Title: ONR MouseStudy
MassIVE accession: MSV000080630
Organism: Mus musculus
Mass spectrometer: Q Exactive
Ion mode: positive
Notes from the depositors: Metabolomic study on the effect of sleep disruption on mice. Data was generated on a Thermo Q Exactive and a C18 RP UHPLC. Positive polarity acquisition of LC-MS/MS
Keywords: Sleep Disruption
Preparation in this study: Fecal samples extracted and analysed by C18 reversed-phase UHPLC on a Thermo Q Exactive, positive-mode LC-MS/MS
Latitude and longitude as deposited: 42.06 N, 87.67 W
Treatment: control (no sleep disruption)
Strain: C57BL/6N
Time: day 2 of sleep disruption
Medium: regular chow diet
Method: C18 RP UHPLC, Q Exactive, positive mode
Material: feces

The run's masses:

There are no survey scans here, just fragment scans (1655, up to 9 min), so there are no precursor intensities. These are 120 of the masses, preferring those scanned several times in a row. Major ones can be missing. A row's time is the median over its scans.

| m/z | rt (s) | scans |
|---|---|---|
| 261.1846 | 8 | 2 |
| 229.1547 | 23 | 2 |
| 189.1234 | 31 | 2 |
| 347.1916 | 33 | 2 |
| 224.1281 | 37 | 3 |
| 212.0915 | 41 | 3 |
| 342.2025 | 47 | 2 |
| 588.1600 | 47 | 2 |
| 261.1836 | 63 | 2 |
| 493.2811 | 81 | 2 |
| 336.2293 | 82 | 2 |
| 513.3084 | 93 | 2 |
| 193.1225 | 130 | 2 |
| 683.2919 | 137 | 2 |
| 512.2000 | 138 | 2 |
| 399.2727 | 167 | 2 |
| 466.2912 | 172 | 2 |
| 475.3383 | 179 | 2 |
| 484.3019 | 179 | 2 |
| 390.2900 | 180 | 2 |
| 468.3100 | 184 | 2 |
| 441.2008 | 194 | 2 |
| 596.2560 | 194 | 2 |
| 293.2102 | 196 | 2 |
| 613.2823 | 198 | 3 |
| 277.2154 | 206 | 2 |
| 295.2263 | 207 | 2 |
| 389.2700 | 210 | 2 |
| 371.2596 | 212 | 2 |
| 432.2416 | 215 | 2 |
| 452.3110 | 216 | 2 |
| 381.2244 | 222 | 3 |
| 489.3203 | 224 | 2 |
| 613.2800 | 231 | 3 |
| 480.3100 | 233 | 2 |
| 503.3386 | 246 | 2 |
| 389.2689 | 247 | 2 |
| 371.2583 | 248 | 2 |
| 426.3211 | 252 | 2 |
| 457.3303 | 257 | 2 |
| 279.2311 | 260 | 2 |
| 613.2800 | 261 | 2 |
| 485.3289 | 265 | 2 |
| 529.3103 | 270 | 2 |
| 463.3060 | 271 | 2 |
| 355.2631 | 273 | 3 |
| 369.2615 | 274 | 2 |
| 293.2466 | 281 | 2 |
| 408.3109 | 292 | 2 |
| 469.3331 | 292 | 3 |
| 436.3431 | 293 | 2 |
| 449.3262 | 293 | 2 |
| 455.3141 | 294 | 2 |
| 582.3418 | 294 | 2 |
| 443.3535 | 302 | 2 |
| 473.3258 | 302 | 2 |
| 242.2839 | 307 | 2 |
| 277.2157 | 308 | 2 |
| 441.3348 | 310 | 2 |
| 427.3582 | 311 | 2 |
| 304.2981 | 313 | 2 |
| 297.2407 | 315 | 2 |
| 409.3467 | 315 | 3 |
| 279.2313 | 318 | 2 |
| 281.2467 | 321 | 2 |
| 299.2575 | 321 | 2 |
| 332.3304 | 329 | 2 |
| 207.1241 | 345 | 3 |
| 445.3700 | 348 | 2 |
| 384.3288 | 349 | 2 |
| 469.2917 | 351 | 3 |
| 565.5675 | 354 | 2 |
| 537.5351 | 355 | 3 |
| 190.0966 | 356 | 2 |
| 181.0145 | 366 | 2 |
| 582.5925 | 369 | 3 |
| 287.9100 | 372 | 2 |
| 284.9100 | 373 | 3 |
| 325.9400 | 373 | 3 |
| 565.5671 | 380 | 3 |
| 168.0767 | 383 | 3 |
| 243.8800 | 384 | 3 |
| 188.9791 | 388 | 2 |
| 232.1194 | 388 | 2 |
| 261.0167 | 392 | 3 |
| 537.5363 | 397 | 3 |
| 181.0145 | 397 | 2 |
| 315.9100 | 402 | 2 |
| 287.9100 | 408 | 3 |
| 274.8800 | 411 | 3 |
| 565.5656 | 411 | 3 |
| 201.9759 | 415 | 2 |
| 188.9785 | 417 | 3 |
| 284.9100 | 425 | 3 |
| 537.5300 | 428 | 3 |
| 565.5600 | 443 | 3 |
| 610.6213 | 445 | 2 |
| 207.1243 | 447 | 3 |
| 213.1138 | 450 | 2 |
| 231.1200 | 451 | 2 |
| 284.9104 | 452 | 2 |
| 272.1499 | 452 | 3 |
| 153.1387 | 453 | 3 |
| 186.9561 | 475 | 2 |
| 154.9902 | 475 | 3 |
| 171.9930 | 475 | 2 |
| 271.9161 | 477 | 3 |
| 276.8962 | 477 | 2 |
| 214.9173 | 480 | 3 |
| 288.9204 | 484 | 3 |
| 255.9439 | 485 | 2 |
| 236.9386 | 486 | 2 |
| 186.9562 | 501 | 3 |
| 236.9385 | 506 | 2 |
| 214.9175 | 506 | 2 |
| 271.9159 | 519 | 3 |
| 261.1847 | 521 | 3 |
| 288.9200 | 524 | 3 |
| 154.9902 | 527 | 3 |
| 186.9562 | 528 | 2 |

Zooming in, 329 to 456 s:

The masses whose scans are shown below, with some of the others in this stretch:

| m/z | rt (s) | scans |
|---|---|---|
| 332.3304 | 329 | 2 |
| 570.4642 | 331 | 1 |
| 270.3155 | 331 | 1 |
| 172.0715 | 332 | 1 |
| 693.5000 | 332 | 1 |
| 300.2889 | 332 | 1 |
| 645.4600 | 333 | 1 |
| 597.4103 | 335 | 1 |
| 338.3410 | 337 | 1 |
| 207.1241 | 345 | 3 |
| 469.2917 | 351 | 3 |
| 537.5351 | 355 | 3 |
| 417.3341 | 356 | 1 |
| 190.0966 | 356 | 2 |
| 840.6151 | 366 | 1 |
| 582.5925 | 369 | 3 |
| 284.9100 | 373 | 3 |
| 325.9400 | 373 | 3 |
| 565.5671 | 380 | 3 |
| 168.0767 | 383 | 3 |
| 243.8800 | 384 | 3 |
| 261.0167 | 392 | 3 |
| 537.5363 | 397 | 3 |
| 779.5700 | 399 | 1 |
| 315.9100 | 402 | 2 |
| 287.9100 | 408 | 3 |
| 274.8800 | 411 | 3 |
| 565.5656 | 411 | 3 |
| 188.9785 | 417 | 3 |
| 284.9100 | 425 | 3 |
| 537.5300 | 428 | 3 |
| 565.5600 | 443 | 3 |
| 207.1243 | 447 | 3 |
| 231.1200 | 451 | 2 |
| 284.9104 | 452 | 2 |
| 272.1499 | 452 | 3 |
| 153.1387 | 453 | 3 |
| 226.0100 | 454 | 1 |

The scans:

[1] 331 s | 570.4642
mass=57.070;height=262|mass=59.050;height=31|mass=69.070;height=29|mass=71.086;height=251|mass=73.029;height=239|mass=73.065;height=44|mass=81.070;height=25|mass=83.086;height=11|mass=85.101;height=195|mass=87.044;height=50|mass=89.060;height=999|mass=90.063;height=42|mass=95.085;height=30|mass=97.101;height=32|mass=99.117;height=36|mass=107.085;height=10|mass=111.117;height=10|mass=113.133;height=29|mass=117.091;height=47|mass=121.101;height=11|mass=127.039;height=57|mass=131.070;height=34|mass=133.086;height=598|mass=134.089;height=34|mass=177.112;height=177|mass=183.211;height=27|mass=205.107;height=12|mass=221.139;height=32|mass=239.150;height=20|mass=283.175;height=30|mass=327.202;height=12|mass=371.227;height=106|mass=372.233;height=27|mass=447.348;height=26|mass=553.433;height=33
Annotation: Low-mass fragments fit 89.060 C4H9O2+, 87.044 C4H7O2+, 85.101 C6H13+, 73.029 C3H5O2+, 71.086 C5H11+, 57.070 C4H9+.

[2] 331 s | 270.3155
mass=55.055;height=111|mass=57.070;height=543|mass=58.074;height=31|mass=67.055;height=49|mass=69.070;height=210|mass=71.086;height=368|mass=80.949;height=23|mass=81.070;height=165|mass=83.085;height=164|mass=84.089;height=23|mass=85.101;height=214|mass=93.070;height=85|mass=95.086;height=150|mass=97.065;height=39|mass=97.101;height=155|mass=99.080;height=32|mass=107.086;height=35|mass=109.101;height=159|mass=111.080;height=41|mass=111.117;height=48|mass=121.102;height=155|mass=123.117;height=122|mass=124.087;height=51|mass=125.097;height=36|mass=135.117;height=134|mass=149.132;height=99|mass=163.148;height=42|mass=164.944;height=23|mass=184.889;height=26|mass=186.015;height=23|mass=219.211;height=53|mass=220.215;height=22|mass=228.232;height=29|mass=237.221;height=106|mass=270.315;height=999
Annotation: Ion formula C18H40N+; adduct and structure open. Confidence 1.00. Likely class: Organonitrogen compounds.
Peaks: 270.315: precursor | 111.117: C8H15+ | 97.101: C7H13+ | 85.101: C6H13+ | 83.085: C6H11+ | 71.086: C5H11+ | 69.070: C5H9+ | 57.070: C4H9+ | 55.055: C4H7+

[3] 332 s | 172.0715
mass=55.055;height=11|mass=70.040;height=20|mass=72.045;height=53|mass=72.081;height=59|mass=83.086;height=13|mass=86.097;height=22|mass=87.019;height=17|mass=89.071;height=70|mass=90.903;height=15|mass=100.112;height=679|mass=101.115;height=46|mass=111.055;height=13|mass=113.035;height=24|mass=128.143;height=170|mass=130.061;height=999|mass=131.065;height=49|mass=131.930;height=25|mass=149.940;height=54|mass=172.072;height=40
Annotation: C6H10N3O3+; most likely C6H9N3O3 as [M+H]+. No structure assigned. Confidence 0.92.
Peaks: 172.072: precursor | 130.061: C4H8N3O2+ (C2H2O lost) | 89.071: C3H9N2O+ (C3HNO2 lost) | 72.081: C4H10N+ (C2N2O3 lost) | 72.045: C3H6NO+
Candidates for C6H9N3O3 [M+H]+, with the chance of each: 1-[2-(nitromethylidene)imidazolidin-1-yl]ethanone, CC(=O)N1CCNC1=C[N+](=O)[O-], p=0.11 | not listed, p=0.89

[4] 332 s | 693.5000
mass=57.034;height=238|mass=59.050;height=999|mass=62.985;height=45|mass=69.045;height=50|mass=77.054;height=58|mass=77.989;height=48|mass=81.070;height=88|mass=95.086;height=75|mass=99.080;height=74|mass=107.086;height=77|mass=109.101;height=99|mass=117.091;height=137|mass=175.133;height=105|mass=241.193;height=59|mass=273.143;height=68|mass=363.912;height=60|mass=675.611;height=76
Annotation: Low-mass fragments fit 109.101 C8H13+, 107.086 C8H11+, 95.086 C7H11+, 81.070 C6H9+, 59.050 C3H7O+, 57.034 C3H5O+.

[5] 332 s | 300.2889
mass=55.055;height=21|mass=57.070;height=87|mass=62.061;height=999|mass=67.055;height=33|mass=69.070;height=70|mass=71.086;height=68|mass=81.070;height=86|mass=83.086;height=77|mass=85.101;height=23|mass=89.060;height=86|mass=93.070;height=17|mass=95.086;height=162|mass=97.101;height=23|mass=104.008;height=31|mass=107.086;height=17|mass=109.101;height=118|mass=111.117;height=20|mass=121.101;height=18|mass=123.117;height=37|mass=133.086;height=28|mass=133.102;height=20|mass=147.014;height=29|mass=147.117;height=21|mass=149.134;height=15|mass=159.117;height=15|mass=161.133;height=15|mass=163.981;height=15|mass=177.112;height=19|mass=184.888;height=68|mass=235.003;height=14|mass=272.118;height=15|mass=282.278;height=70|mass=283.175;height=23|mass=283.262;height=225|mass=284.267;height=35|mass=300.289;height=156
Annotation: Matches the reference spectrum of Palmitoylethanolamide. Formula C18H37NO2, ion [M+H]+, structure CCCCCCCCCCCCCCCC(=O)NCCO. Branching and double-bond position are not determined by this spectrum. Belongs to Organic acids and derivatives > Carboximidic acids and derivatives.
Peaks: 300.289: precursor | 283.262: C18H35O2+ (NH3 lost) | 282.278: C18H36NO+ (H2O lost) | 123.117: C9H15+ | 111.117: C8H15+ | 109.101: C8H13+ | 97.101: C7H13+ | 95.086: C7H11+ | 85.101: C6H13+ | 83.086: C6H11+ | 81.070: C6H9+ | 71.086: C5H11+ | 69.070: C5H9+ | 62.061: C2H8NO+ | 57.070: C4H9+

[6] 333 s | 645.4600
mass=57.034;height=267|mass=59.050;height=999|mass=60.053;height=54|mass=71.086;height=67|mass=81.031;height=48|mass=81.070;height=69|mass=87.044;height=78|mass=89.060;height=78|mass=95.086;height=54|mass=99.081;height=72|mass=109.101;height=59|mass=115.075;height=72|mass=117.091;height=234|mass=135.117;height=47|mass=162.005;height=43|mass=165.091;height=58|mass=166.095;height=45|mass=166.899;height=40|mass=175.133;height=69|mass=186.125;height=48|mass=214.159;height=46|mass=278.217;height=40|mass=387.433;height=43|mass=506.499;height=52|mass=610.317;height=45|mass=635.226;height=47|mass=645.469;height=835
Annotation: Low-mass fragments fit 109.101 C8H13+, 95.086 C7H11+, 89.060 C4H9O2+, 87.044 C4H7O2+, 81.070 C6H9+, 71.086 C5H11+, 59.050 C3H7O+, 57.034 C3H5O+.

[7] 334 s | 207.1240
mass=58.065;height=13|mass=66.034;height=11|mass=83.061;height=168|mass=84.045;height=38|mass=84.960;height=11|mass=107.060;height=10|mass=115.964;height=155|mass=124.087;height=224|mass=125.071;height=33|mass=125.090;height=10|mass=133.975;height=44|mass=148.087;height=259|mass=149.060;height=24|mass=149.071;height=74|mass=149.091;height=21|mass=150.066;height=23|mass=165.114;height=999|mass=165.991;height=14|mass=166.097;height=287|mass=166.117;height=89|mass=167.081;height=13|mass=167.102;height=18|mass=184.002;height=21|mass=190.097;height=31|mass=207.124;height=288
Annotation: C10H15N4O+; most likely C10H14N4O as [M+H]+. No structure assigned. Confidence 0.79.
Peaks: 207.124: precursor | 166.097: C8H12N3O+ (C2H3N lost) | 165.114: C8H13N4+ (C2H2O lost) | 149.071: C8H9N2O+ (C2H6N2 lost) | 148.087: C8H10N3+ (C2H5NO lost) | 124.087: C6H10N3+ (C4H5NO lost) | 83.061: C4H7N2+

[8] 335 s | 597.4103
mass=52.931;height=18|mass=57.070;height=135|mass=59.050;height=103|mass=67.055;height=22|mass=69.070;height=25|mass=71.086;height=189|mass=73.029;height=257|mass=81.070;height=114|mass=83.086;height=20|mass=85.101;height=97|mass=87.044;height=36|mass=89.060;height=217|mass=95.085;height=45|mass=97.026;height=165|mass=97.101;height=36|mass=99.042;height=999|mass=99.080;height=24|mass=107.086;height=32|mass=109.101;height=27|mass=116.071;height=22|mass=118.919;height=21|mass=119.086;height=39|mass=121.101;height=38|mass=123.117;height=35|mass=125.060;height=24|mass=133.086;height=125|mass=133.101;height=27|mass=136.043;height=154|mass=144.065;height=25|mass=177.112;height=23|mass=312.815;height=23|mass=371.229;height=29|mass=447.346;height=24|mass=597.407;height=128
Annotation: Low-mass fragments fit 89.060 C4H9O2+, 85.101 C6H13+, 81.070 C6H9+, 73.029 C3H5O2+, 71.086 C5H11+, 59.050 C3H7O+, 57.070 C4H9+.

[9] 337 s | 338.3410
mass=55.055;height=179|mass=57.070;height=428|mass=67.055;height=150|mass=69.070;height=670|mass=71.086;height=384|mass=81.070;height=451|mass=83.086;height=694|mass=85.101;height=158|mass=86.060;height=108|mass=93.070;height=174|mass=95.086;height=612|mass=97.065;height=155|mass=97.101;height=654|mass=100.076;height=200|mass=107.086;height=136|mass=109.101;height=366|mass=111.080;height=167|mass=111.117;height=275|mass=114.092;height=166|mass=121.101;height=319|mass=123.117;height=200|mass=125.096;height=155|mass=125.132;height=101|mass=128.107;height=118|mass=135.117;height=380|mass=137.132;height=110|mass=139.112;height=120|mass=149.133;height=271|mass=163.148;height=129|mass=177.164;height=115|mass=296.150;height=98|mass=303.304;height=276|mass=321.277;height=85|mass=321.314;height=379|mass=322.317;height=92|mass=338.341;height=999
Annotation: Ion formula C22H44NO+; adduct and structure open. Confidence 1.00. Likely class: Fatty Acyls.
Peaks: 338.341: precursor | 321.314: C22H41O+ (NH3 lost) | 303.304: C22H39+ (H2O + NH3 lost) | 177.164: C13H21+ | 163.148: C12H19+ | 149.133: C11H17+ | 139.112: C9H15O+ | 137.132: C10H17+ | 135.117: C10H15+ | 128.107: C7H14NO+ | 125.132: C9H17+ | 125.096: C8H13O+ | 123.117: C9H15+ | 121.101: C9H13+ | 114.092: C6H12NO+ | 111.117: C8H15+ | 111.080: C7H11O+ | 109.101: C8H13+ | 107.086: C8H11+ | 100.076: C5H10NO+ | 97.101: C7H13+ | 97.065: C6H9O+ | 95.086: C7H11+ | 93.070: C7H9+ | 86.060: C4H8NO+ | 85.101: C6H13+ | 83.086: C6H11+ | 81.070: C6H9+ | 71.086: C5H11+ | 69.070: C5H9+ | 67.055: C5H7+ | 57.070: C4H9+ | 55.055: C4H7+

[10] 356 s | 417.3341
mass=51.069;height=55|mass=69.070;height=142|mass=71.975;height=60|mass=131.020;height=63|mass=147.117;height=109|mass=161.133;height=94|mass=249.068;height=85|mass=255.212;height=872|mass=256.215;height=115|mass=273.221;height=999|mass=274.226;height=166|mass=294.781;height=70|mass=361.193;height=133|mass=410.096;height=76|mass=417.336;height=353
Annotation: Tentatively Tigogenin, CC1CCC2(OC1)OC1CC3C4CCC5CC(O)CCC5(C)C4CCC3(C)C1C2C (C27H44O3, [M+H]+). Confidence 0.55. Likely class: Prenol lipids.
Peaks: 417.336: precursor | 273.221: C19H29O+ | 255.212: C19H27+ | 161.133: C12H17+ | 147.117: C11H15+ | 69.070: C5H9+
Candidates for C27H44O3 [M+H]+, with the chance of each: Tigogenin, CC1CCC2(OC1)OC1CC3C4CCC5CC(O)CCC5(C)C4CCC3(C)C1C2C, p=0.55 | CC1CCC2(OC1)OC1CC3C4CCC5CCC(O)CC5(C)C4CCC3(C)C1C2C, p=0.09 | CC1=C(CCC(C)CO)OC2CC3C4CCC5CC(O)CCC5(C)C4CCC3(C)C12, p=0.03 | not listed, p=0.33

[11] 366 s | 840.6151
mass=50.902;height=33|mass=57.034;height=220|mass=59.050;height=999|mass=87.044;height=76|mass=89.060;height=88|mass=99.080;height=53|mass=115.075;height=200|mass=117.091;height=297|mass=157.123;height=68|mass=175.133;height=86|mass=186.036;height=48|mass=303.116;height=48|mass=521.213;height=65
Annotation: Low-mass fragments fit 89.060 C4H9O2+, 87.044 C4H7O2+, 59.050 C3H7O+, 57.034 C3H5O+.

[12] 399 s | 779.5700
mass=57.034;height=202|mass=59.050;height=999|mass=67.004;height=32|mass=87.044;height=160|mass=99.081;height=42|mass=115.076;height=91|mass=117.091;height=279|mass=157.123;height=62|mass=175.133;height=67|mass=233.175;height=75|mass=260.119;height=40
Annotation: Low-mass fragments fit 157.123 C9H17O2+, 87.044 C4H7O2+, 59.050 C3H7O+, 57.034 C3H5O+.

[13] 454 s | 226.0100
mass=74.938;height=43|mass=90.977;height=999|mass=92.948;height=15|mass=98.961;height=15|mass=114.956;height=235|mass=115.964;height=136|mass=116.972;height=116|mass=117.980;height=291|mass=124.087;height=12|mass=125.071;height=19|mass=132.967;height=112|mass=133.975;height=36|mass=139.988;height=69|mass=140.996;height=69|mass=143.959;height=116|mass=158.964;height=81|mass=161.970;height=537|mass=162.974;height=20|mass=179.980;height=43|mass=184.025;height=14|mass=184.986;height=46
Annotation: Likely inorganic or metal-containing ion. Confidence 0.80.

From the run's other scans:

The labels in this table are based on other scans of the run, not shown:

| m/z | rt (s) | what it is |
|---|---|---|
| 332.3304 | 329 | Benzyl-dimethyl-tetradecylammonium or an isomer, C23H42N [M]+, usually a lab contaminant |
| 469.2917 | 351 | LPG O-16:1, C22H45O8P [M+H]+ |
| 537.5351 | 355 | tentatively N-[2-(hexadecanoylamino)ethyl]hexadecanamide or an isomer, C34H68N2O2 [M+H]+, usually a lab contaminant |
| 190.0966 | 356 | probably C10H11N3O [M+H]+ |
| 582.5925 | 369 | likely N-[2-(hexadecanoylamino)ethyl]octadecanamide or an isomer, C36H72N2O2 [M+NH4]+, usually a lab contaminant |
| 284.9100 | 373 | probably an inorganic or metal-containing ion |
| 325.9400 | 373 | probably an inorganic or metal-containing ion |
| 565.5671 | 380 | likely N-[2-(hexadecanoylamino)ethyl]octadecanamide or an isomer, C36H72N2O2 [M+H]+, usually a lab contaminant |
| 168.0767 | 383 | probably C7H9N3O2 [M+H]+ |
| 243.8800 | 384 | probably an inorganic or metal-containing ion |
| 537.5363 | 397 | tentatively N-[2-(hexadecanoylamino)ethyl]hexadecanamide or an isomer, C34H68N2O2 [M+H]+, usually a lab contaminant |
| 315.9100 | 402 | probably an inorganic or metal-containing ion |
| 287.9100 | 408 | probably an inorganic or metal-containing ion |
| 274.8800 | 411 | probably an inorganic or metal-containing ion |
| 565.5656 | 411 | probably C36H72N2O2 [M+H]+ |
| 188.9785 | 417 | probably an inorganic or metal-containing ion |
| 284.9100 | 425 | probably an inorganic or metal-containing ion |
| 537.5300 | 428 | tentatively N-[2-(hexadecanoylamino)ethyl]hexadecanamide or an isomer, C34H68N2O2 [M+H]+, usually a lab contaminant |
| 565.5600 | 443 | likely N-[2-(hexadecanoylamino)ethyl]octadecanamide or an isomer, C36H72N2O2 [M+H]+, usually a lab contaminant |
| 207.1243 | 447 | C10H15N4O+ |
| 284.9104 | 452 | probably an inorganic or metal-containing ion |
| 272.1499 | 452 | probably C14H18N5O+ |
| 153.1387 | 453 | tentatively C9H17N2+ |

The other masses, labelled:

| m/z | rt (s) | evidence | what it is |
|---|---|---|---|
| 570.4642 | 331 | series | probably an ethoxylated polymer, in a series 44.026 Da apart in neutral mass |
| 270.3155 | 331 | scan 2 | C18H40N+ |
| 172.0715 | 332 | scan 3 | probably C6H9N3O3 [M+H]+ |
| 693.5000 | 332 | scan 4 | unassigned |
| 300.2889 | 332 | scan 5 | putatively Palmitoylethanolamide or an isomer, C18H37NO2 [M+H]+ |
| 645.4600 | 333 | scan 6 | unassigned |
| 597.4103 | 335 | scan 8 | unassigned |
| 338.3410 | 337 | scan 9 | C22H44NO+ |
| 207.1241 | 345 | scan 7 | probably C10H14N4O [M+H]+ |
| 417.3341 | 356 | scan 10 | tentatively Tigogenin, C27H44O3 [M+H]+ |
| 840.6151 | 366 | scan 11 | unassigned |
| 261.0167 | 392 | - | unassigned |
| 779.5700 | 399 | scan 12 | unassigned |
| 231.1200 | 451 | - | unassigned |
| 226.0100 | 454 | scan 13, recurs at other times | probably an inorganic or metal-containing ion (perhaps background, or a peak's tail) |